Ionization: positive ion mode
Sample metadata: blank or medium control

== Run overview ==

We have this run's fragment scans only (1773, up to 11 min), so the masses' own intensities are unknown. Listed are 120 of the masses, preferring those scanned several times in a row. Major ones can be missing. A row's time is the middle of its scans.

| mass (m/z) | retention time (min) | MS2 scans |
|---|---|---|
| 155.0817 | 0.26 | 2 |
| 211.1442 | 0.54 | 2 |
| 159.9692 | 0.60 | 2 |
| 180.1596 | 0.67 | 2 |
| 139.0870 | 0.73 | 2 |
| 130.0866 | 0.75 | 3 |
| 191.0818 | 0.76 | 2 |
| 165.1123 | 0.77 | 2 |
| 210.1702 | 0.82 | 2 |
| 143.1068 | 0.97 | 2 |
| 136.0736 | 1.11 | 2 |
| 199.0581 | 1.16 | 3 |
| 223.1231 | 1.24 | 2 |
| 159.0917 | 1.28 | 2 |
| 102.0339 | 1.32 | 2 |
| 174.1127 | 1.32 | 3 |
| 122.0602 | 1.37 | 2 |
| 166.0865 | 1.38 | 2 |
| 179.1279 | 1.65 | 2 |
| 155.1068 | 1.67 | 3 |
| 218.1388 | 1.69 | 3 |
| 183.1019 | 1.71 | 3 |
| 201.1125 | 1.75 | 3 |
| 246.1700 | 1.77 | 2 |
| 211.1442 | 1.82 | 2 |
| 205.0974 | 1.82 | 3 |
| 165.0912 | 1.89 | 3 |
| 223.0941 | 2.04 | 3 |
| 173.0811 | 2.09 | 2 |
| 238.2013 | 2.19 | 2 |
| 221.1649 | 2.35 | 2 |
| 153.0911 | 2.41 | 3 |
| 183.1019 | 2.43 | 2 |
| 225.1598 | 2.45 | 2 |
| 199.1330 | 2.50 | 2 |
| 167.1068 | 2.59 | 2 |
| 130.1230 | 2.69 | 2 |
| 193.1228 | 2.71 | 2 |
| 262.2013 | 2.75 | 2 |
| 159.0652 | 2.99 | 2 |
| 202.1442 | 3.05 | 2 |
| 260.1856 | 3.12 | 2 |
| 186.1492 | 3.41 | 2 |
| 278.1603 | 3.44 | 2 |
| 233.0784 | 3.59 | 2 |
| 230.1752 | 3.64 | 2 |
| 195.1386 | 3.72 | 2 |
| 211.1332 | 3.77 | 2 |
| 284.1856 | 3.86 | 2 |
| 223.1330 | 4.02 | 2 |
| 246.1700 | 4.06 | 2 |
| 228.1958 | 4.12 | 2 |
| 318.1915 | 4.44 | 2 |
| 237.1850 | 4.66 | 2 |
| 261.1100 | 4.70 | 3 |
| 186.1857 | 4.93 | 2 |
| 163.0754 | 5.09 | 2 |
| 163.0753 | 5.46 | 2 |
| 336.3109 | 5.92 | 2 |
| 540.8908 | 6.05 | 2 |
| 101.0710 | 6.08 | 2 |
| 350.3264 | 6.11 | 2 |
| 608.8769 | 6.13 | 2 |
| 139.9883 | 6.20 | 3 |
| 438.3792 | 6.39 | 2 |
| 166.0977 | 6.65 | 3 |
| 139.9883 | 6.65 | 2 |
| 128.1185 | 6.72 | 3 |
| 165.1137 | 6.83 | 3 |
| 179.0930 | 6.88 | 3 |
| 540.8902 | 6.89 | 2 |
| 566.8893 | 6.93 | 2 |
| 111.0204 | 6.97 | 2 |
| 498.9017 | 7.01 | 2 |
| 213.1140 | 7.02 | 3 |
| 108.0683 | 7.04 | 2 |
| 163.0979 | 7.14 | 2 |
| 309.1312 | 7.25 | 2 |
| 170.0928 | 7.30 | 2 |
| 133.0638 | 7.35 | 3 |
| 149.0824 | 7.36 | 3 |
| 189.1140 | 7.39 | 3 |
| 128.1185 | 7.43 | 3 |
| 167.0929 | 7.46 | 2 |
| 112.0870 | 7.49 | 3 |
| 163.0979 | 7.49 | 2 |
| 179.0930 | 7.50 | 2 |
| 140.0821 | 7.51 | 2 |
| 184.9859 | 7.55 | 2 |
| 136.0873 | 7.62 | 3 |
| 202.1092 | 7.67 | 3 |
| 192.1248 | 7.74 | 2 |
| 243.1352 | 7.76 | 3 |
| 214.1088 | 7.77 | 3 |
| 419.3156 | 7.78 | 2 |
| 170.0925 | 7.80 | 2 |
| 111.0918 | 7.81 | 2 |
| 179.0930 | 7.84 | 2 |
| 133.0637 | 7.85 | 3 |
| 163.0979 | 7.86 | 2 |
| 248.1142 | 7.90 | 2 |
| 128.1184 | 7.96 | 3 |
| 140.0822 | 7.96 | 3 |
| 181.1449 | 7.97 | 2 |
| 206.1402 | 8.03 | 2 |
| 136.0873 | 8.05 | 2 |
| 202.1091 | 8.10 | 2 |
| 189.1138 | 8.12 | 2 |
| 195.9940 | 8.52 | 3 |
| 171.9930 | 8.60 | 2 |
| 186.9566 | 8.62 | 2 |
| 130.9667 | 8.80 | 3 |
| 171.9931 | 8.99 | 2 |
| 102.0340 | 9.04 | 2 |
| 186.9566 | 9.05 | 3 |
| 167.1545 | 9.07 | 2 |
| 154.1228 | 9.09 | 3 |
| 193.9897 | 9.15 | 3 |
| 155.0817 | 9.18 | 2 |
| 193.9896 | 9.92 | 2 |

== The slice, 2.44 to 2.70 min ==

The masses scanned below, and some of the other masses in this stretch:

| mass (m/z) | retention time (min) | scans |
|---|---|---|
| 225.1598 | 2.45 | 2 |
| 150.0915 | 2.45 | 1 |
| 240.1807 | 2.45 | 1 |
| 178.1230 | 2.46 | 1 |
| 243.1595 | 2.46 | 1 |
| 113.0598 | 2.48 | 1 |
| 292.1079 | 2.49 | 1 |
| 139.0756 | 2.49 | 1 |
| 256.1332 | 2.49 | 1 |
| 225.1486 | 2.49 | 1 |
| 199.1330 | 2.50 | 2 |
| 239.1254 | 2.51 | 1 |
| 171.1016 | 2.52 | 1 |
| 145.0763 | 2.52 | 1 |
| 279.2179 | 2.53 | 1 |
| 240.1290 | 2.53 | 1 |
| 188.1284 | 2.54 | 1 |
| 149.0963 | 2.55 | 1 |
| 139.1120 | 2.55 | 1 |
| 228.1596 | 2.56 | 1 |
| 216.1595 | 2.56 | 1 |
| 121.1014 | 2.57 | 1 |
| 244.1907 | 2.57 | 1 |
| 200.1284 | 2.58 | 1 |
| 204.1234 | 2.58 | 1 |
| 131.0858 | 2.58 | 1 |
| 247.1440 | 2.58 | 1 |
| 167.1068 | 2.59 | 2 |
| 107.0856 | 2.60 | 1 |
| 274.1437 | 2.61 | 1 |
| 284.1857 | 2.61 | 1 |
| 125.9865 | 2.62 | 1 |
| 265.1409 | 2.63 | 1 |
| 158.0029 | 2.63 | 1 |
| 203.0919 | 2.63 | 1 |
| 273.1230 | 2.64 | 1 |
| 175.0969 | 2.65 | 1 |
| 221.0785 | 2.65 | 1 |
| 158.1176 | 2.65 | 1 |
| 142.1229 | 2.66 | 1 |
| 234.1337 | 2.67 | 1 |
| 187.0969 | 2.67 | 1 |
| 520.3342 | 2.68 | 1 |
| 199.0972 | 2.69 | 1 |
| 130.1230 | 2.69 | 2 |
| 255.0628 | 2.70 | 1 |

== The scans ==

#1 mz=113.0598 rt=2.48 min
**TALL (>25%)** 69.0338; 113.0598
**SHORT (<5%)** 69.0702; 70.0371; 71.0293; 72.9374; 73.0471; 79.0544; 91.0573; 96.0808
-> Ion formula C6H9O2+; adduct and structure open.
Peak formulas, by exact mass: 113.0598: C6H9O2+ precursor; 69.0338: C4H5O+
Candidates for C6H10O3 [M+H-H2O]+, with the chance of each: (Hydroxyethyl)methacrylate, C=C(C)C(=O)OCCO 21%; not listed 79%

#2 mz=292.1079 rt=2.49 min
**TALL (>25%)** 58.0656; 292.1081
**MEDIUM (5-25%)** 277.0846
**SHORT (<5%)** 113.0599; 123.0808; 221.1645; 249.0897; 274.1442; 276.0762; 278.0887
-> Ion C17H14N3O2+; neutral C17H13N3O2, RDBE 13; structure open.
Peak formulas, by exact mass: 292.1081: C17H14N3O2+ precursor; 277.0846: C16H11N3O2+•; 276.0762: C16H10N3O2+

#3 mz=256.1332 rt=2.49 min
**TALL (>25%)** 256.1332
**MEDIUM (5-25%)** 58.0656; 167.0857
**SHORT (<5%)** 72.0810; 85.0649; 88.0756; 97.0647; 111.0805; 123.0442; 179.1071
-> Tentative composition C16H18NO2+.
Peak formulas, by exact mass: 256.1332: C16H18NO2+ precursor; 179.1071: C11H15O2+; 167.0857: C13H11+; 123.0442: C7H7O2+; 111.0805: C7H11O+; 97.0647: C6H9O+; 88.0756: C4H10NO+; 85.0649: C5H9O+; 72.0810: C4H10N+; 58.0656: C3H8N+

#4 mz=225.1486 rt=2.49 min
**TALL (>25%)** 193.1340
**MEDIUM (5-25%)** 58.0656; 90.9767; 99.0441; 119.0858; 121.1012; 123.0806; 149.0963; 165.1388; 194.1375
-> Tentative composition C13H21O3+.

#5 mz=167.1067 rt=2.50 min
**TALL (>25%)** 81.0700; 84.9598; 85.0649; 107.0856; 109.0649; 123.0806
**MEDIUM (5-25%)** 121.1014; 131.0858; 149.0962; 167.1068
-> Likely formula C10H14O2 ([M+H]+, ion C10H15O2+).
Peak formulas, by exact mass: 167.1068: C10H15O2+ precursor; 149.0962: C10H13O+; 131.0858: C10H11+; 123.0806: C8H11O+; 121.1014: C9H13+; 109.0649: C7H9O+; 107.0856: C8H11+; 85.0649: C5H9O+; 81.0700: C6H9+

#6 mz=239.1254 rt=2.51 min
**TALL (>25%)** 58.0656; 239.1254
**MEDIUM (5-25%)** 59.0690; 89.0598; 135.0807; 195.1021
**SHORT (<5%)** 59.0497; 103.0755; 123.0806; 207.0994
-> Tentative composition C11H20NaO4+. This scan alone may not settle the call.

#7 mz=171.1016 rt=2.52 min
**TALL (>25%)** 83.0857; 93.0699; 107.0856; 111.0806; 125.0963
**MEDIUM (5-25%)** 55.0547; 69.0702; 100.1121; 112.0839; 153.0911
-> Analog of 6-[(2Z)-pent-2-en-1-yl]oxan-2-one (CCC=CCC1CCCC(=O)O1); mass difference +1.9793, +O -CH2. That gives C9H14O3 ([M+H]+). The formula is firmer than the structure.
Peak formulas, by exact mass: 153.0911: C9H13O2+; 125.0963: C8H13O+; 111.0806: C7H11O+; 107.0856: C8H11+; 93.0699: C7H9+; 83.0857: C6H11+; 69.0702: C5H9+; 55.0547: C4H7+

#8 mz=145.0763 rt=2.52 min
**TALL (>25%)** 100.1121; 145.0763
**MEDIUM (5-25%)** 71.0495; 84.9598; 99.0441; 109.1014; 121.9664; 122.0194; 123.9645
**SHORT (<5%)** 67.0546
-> Tentative composition C9H9N2+. This spectrum alone may not be enough to confirm it. Much of the strong signal is not assigned to this ion.

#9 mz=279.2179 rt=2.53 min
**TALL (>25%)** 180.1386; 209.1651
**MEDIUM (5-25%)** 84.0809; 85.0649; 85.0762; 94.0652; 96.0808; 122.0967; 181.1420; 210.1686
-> Likely formula C15H26N4O ([M+H]+, ion C15H27N4O+).
Peak formulas, by exact mass: 209.1651: C12H21N2O+; 180.1386: C11H18NO+; 122.0967: C8H12N+; 96.0808: C6H10N+; 94.0652: C6H8N+; 85.0762: C4H9N2+; 85.0649: C5H9O+; 84.0809: C5H10N+

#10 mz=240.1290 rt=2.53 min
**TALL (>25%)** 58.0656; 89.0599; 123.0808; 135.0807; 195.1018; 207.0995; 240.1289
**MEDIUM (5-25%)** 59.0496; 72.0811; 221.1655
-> No confident formula. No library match.

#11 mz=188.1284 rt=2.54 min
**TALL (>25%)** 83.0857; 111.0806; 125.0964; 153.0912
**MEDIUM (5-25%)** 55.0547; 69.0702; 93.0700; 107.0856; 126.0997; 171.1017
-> Appears at about the same time as scan 7, and together they fit one molecule, C9H14O3, as [M+H]+ there and [M+NH4]+ here. So this ion is probably C9H18NO3+.
Peak formulas, by exact mass: 171.1017: C9H15O3+; 153.0912: C9H13O2+; 125.0964: C8H13O+; 111.0806: C7H11O+; 107.0856: C8H11+; 93.0700: C7H9+; 83.0857: C6H11+; 69.0702: C5H9+; 55.0547: C4H7+

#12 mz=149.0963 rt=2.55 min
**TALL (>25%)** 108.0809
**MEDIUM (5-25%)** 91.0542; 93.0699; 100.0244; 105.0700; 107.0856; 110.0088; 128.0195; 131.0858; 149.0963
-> Ion formula C10H13O+; adduct and structure open. Much of the strong signal is not assigned to this ion.

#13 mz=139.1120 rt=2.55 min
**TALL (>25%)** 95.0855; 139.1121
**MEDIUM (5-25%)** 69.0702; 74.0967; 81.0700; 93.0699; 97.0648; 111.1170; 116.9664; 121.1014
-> Ion formula C9H15O+; adduct and structure open.
Peak formulas, by exact mass: 139.1121: C9H15O+ precursor; 121.1014: C9H13+; 111.1170: C8H15+; 97.0648: C6H9O+; 95.0855: C7H11+; 93.0699: C7H9+; 81.0700: C6H9+; 69.0702: C5H9+

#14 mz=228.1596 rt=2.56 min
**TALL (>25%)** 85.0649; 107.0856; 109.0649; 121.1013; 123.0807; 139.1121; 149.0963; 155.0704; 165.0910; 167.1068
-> Ion formula C12H22NO3+; adduct and structure open.
Peak formulas, by exact mass: 167.1068: C10H15O2+; 165.0910: C10H13O2+; 155.0704: C8H11O3+; 149.0963: C10H13O+; 139.1121: C9H15O+; 123.0807: C8H11O+; 121.1013: C9H13+; 109.0649: C7H9O+; 107.0856: C8H11+; 85.0649: C5H9O+

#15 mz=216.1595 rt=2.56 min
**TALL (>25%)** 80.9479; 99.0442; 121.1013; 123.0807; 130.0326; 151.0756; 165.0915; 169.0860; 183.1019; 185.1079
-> Likely formula C11H18O3 ([M+NH4]+, ion C11H22NO3+). Much of the strong signal is not assigned to this ion.

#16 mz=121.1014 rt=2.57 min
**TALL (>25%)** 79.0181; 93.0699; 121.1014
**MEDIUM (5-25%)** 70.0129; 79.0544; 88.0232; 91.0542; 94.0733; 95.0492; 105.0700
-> Ion formula C9H13+; adduct and structure open.
Peak formulas, by exact mass: 121.1014: C9H13+ precursor; 105.0700: C8H9+; 93.0699: C7H9+; 91.0542: C7H7+; 79.0544: C6H7+

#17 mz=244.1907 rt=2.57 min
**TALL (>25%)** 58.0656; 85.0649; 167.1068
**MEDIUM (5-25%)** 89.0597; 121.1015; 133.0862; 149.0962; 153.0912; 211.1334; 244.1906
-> Ion formula C13H26NO3+; adduct and structure open.
Peak formulas, by exact mass: 244.1906: C13H26NO3+ precursor; 167.1068: C10H15O2+; 149.0962: C10H13O+; 121.1015: C9H13+; 85.0649: C5H9O+

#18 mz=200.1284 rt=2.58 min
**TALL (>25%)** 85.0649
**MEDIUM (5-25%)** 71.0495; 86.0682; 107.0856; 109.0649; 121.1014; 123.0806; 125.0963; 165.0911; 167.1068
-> Ion formula C10H18NO3+; adduct and structure open.
Peak formulas, by exact mass: 165.0911: C10H13O2+; 125.0963: C8H13O+; 123.0806: C8H11O+; 121.1014: C9H13+; 109.0649: C7H9O+; 107.0856: C8H11+; 85.0649: C5H9O+; 71.0495: C4H7O+

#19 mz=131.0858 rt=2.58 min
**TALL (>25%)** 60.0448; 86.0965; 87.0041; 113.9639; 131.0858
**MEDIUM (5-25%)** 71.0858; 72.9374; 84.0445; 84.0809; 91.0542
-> Small ions: 91.0542 C7H7+. No confident formula. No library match.

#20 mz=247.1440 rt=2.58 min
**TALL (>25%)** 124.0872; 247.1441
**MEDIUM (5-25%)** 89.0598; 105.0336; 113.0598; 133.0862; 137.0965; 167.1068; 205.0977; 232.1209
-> Tentative composition C14H19N2O2+. This spectrum alone may not be enough to confirm it.
Peak formulas, by exact mass: 247.1441: C14H19N2O2+ precursor; 232.1209: C13H16N2O2+•; 205.0977: C11H13N2O2+; 167.1068: C10H15O2+; 137.0965: C9H13O+; 113.0598: C6H9O2+; 105.0336: C7H5O+

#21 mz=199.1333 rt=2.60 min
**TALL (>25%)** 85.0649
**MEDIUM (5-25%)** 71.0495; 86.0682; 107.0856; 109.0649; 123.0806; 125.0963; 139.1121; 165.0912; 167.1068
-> Comes out with scan 15, and the two masses fit one molecule, C11H18O3, as [M+NH4]+ there and [M+H]+ here. The ion is then C11H19O3+.
Peak formulas, by exact mass: 167.1068: C10H15O2+; 165.0912: C10H13O2+; 139.1121: C9H15O+; 125.0963: C8H13O+; 123.0806: C8H11O+; 109.0649: C7H9O+; 107.0856: C8H11+; 85.0649: C5H9O+; 71.0495: C4H7O+

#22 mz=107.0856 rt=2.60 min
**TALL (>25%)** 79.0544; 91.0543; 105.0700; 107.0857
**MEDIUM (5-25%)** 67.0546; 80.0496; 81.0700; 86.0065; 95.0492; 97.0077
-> Ion formula C8H11+; adduct and structure open.
Peak formulas, by exact mass: 107.0857: C8H11+ precursor; 91.0543: C7H7+; 81.0700: C6H9+; 79.0544: C6H7+; 67.0546: C5H7+
Candidates for C8H12O [M+H-H2O]+, with the chance of each: 2,5-dimethylcyclohexa-2,4-dien-1-ol, CC1=CC=C(C)C(O)C1 7%; 1,5-dimethylcyclohexa-2,4-dien-1-ol, CC1=CC=CC(C)(O)C1 6%; 1,4-dimethylcyclohexa-2,4-dien-1-ol, CC1=CCC(C)(O)C=C1 5%; not listed 82%

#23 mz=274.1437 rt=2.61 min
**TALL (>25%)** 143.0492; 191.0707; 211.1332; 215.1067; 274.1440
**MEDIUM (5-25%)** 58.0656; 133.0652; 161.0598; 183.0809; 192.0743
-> Likely formula C16H19NO3 ([M+H]+, ion C16H20NO3+).
Peak formulas, by exact mass: 274.1440: C16H20NO3+ precursor; 215.1067: C14H15O2+; 191.0707: C11H11O3+; 183.0809: C13H11O+; 161.0598: C10H9O2+; 143.0492: C10H7O+; 133.0652: C9H9O+; 58.0656: C3H8N+
Candidates for C16H16O3 [M+NH4]+, with the chance of each: Xenognosin A, COc1cc(O)ccc1CC=Cc1ccc(O)cc1 12%; O=C1C2C3C=CC(C3)C2C(=O)C2C3CC(C4OC34)C12 4%; not listed 84%

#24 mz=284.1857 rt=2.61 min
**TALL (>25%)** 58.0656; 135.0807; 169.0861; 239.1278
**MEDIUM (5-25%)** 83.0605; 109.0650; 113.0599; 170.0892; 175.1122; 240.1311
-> Ion formula C15H26NO4+; adduct and structure open.
Peak formulas, by exact mass: 239.1278: C13H19O4+; 175.1122: C12H15O+; 169.0861: C9H13O3+; 135.0807: C9H11O+; 113.0599: C6H9O2+; 109.0650: C7H9O+

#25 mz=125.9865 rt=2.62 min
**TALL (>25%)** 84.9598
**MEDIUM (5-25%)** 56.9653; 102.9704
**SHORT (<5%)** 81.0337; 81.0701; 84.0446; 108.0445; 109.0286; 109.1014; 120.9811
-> Probably not a sample metabolite as such: calcium adduct ion, CaC3H4NO2+.

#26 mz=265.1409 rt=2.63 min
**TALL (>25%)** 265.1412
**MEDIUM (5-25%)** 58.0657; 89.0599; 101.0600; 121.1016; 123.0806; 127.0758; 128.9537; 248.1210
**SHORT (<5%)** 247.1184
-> Small ions: 127.0758 C7H11O2+, 123.0806 C8H11O+, 121.1016 C9H13+, 101.0600 C5H9O2+, 89.0599 C4H9O2+, 58.0657 C3H8N+. No confident formula. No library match.

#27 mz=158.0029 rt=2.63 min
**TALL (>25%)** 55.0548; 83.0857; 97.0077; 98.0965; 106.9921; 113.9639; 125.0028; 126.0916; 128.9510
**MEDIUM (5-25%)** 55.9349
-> No confident formula. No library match.

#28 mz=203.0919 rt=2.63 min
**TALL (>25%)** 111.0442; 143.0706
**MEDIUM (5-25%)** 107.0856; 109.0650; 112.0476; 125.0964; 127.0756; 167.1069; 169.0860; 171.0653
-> Tentative composition C9H15O5+.
Peak formulas, by exact mass: 171.0653: C8H11O4+; 143.0706: C7H11O3+; 127.0756: C7H11O2+; 125.0964: C8H13O+; 111.0442: C6H7O2+; 109.0650: C7H9O+; 107.0856: C8H11+

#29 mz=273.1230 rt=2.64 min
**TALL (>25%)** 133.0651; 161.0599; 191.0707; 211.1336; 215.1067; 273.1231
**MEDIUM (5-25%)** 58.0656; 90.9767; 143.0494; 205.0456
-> Small ions: 58.0656 C3H8N+. No confident formula. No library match.

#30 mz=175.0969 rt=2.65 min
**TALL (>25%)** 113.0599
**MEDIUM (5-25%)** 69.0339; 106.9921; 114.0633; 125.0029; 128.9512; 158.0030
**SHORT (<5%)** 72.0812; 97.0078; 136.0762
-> Likely formula C8H14O4 ([M+H]+, ion C8H15O4+).
Peak formulas, by exact mass: 113.0599: C6H9O2+; 69.0339: C4H5O+
Candidates for C8H14O4 [M+H]+, with the chance of each: 2-(2-hydroxyethoxy)ethyl 2-methylprop-2-enoate, C=C(C)C(=O)OCCOCCO 28%; 2-(2-hydroxyethoxy)ethyl (E)-but-2-enoate, CC=CC(=O)OCCOCCO 5%; not listed 67%

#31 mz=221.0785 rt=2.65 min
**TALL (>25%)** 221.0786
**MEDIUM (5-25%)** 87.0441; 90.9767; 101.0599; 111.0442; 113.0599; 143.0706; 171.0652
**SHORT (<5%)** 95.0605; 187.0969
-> Tentative composition C10H14NaO4+. This ion alone may not settle the call.
Peak formulas, by exact mass: 221.0786: C10H14NaO4+ precursor; 171.0652: C8H11O4+; 143.0706: C7H11O3+; 113.0599: C6H9O2+; 111.0442: C6H7O2+; 101.0599: C5H9O2+; 87.0441: C4H7O2+

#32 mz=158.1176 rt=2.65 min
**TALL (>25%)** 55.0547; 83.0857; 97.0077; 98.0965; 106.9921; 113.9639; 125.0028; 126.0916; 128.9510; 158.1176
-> Likely formula C8H15NO2 ([M+H]+, ion C8H16NO2+). Much of the strong signal is not assigned to this ion.

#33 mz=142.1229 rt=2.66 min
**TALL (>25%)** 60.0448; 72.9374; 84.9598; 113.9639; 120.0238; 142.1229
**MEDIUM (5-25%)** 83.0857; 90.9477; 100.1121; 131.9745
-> Likely formula C8H15NO ([M+H]+, ion C8H16NO+). Much of the strong signal is not assigned to this ion.

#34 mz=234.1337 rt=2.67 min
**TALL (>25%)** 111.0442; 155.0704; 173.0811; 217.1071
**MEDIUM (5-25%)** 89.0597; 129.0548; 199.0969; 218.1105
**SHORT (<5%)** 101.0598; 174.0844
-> Ion formula C10H20NO5+; adduct and structure open.
Peak formulas, by exact mass: 217.1071: C10H17O5+; 199.0969: C10H15O4+; 173.0811: C8H13O4+; 155.0704: C8H11O3+; 129.0548: C6H9O3+; 111.0442: C6H7O2+; 101.0598: C5H9O2+; 89.0597: C4H9O2+

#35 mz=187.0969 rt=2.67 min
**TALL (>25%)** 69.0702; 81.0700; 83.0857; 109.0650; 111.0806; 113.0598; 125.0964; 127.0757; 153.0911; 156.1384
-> Likely formula C9H14O4 ([M+H]+, ion C9H15O4+).
Peak formulas, by exact mass: 127.0757: C7H11O2+; 125.0964: C8H13O+; 113.0598: C6H9O2+; 111.0806: C7H11O+; 109.0650: C7H9O+; 83.0857: C6H11+; 81.0700: C6H9+; 69.0702: C5H9+

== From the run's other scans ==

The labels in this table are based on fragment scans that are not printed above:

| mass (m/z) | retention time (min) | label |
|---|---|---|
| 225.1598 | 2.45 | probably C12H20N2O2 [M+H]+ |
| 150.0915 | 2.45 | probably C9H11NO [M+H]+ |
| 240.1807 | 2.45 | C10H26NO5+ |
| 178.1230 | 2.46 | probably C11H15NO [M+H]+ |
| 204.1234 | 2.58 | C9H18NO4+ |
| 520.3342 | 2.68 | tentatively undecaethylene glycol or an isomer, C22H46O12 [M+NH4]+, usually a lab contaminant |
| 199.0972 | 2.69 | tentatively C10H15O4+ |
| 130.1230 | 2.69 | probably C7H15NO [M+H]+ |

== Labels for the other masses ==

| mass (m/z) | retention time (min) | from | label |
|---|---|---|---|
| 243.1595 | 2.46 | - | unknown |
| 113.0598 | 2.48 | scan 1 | C6H9O2+ |
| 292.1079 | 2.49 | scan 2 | C17H14N3O2+ |
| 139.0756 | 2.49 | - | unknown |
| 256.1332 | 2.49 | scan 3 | tentatively C16H18NO2+ |
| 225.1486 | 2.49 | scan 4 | tentatively C13H21O3+ |
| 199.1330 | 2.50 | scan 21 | probably C11H18O3 [M+H]+ |
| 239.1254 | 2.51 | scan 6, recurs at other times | tentatively C11H20NaO4+ (perhaps background, or a peak's tail) |
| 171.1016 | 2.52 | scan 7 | probably C9H14O3 [M+H]+ |
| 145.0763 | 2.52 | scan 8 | tentatively C9H9N2+ (the spectrum may be mixed) |
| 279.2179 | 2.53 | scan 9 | probably C15H26N4O [M+H]+ |
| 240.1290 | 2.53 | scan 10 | unknown |
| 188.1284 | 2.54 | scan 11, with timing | probably [M+NH4]+ of the molecule that gives 171.1016 (C9H14O3) |
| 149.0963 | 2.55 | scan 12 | probably C10H13O+ (the spectrum may be mixed) |
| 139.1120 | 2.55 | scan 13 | C9H15O+ |
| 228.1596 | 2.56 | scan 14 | C12H22NO3+ |
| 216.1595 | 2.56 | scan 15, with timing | probably [M+NH4]+ of the molecule that gives 199.1330 (C11H18O3) |
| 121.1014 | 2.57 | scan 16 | C9H13+ |
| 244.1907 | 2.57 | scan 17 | C13H26NO3+ |
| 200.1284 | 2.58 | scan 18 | C10H18NO3+ |
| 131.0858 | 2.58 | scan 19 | unknown |
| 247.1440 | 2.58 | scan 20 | tentatively C14H19N2O2+ |
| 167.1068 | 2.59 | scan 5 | probably C10H14O2 [M+H]+ |
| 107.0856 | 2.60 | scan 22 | C8H11+ |
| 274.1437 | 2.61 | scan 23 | probably C16H19NO3 [M+H]+ |
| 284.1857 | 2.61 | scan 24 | C15H26NO4+ |
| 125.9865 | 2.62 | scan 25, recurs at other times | probably a calcium adduct ion (perhaps background, or a peak's tail) |
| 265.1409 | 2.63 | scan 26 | unknown |
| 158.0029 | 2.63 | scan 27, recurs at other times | unknown (perhaps background, or a peak's tail) |
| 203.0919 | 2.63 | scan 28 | tentatively C9H15O5+ |
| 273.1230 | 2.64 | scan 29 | unknown |
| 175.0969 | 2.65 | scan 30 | probably C8H14O4 [M+H]+ |
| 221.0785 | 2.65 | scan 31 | tentatively C10H14NaO4+ |
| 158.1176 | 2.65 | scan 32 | probably C8H15NO2 [M+H]+ (the spectrum may be mixed) |
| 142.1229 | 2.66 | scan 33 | probably C8H15NO [M+H]+ (the spectrum may be mixed) |
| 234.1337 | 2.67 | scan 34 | C10H20NO5+ |
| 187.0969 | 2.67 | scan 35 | probably C9H14O4 [M+H]+ |
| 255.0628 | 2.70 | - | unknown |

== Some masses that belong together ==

- At 2.50 min, 2 masses probably come from one molecule, C11H18O3: 199.1330 [M+H]+ and 216.1595 [M+NH4]+.
- At 2.52 min, 2 masses probably come from one molecule, C9H14O3: 171.1016 [M+H]+ and 188.1284 [M+NH4]+.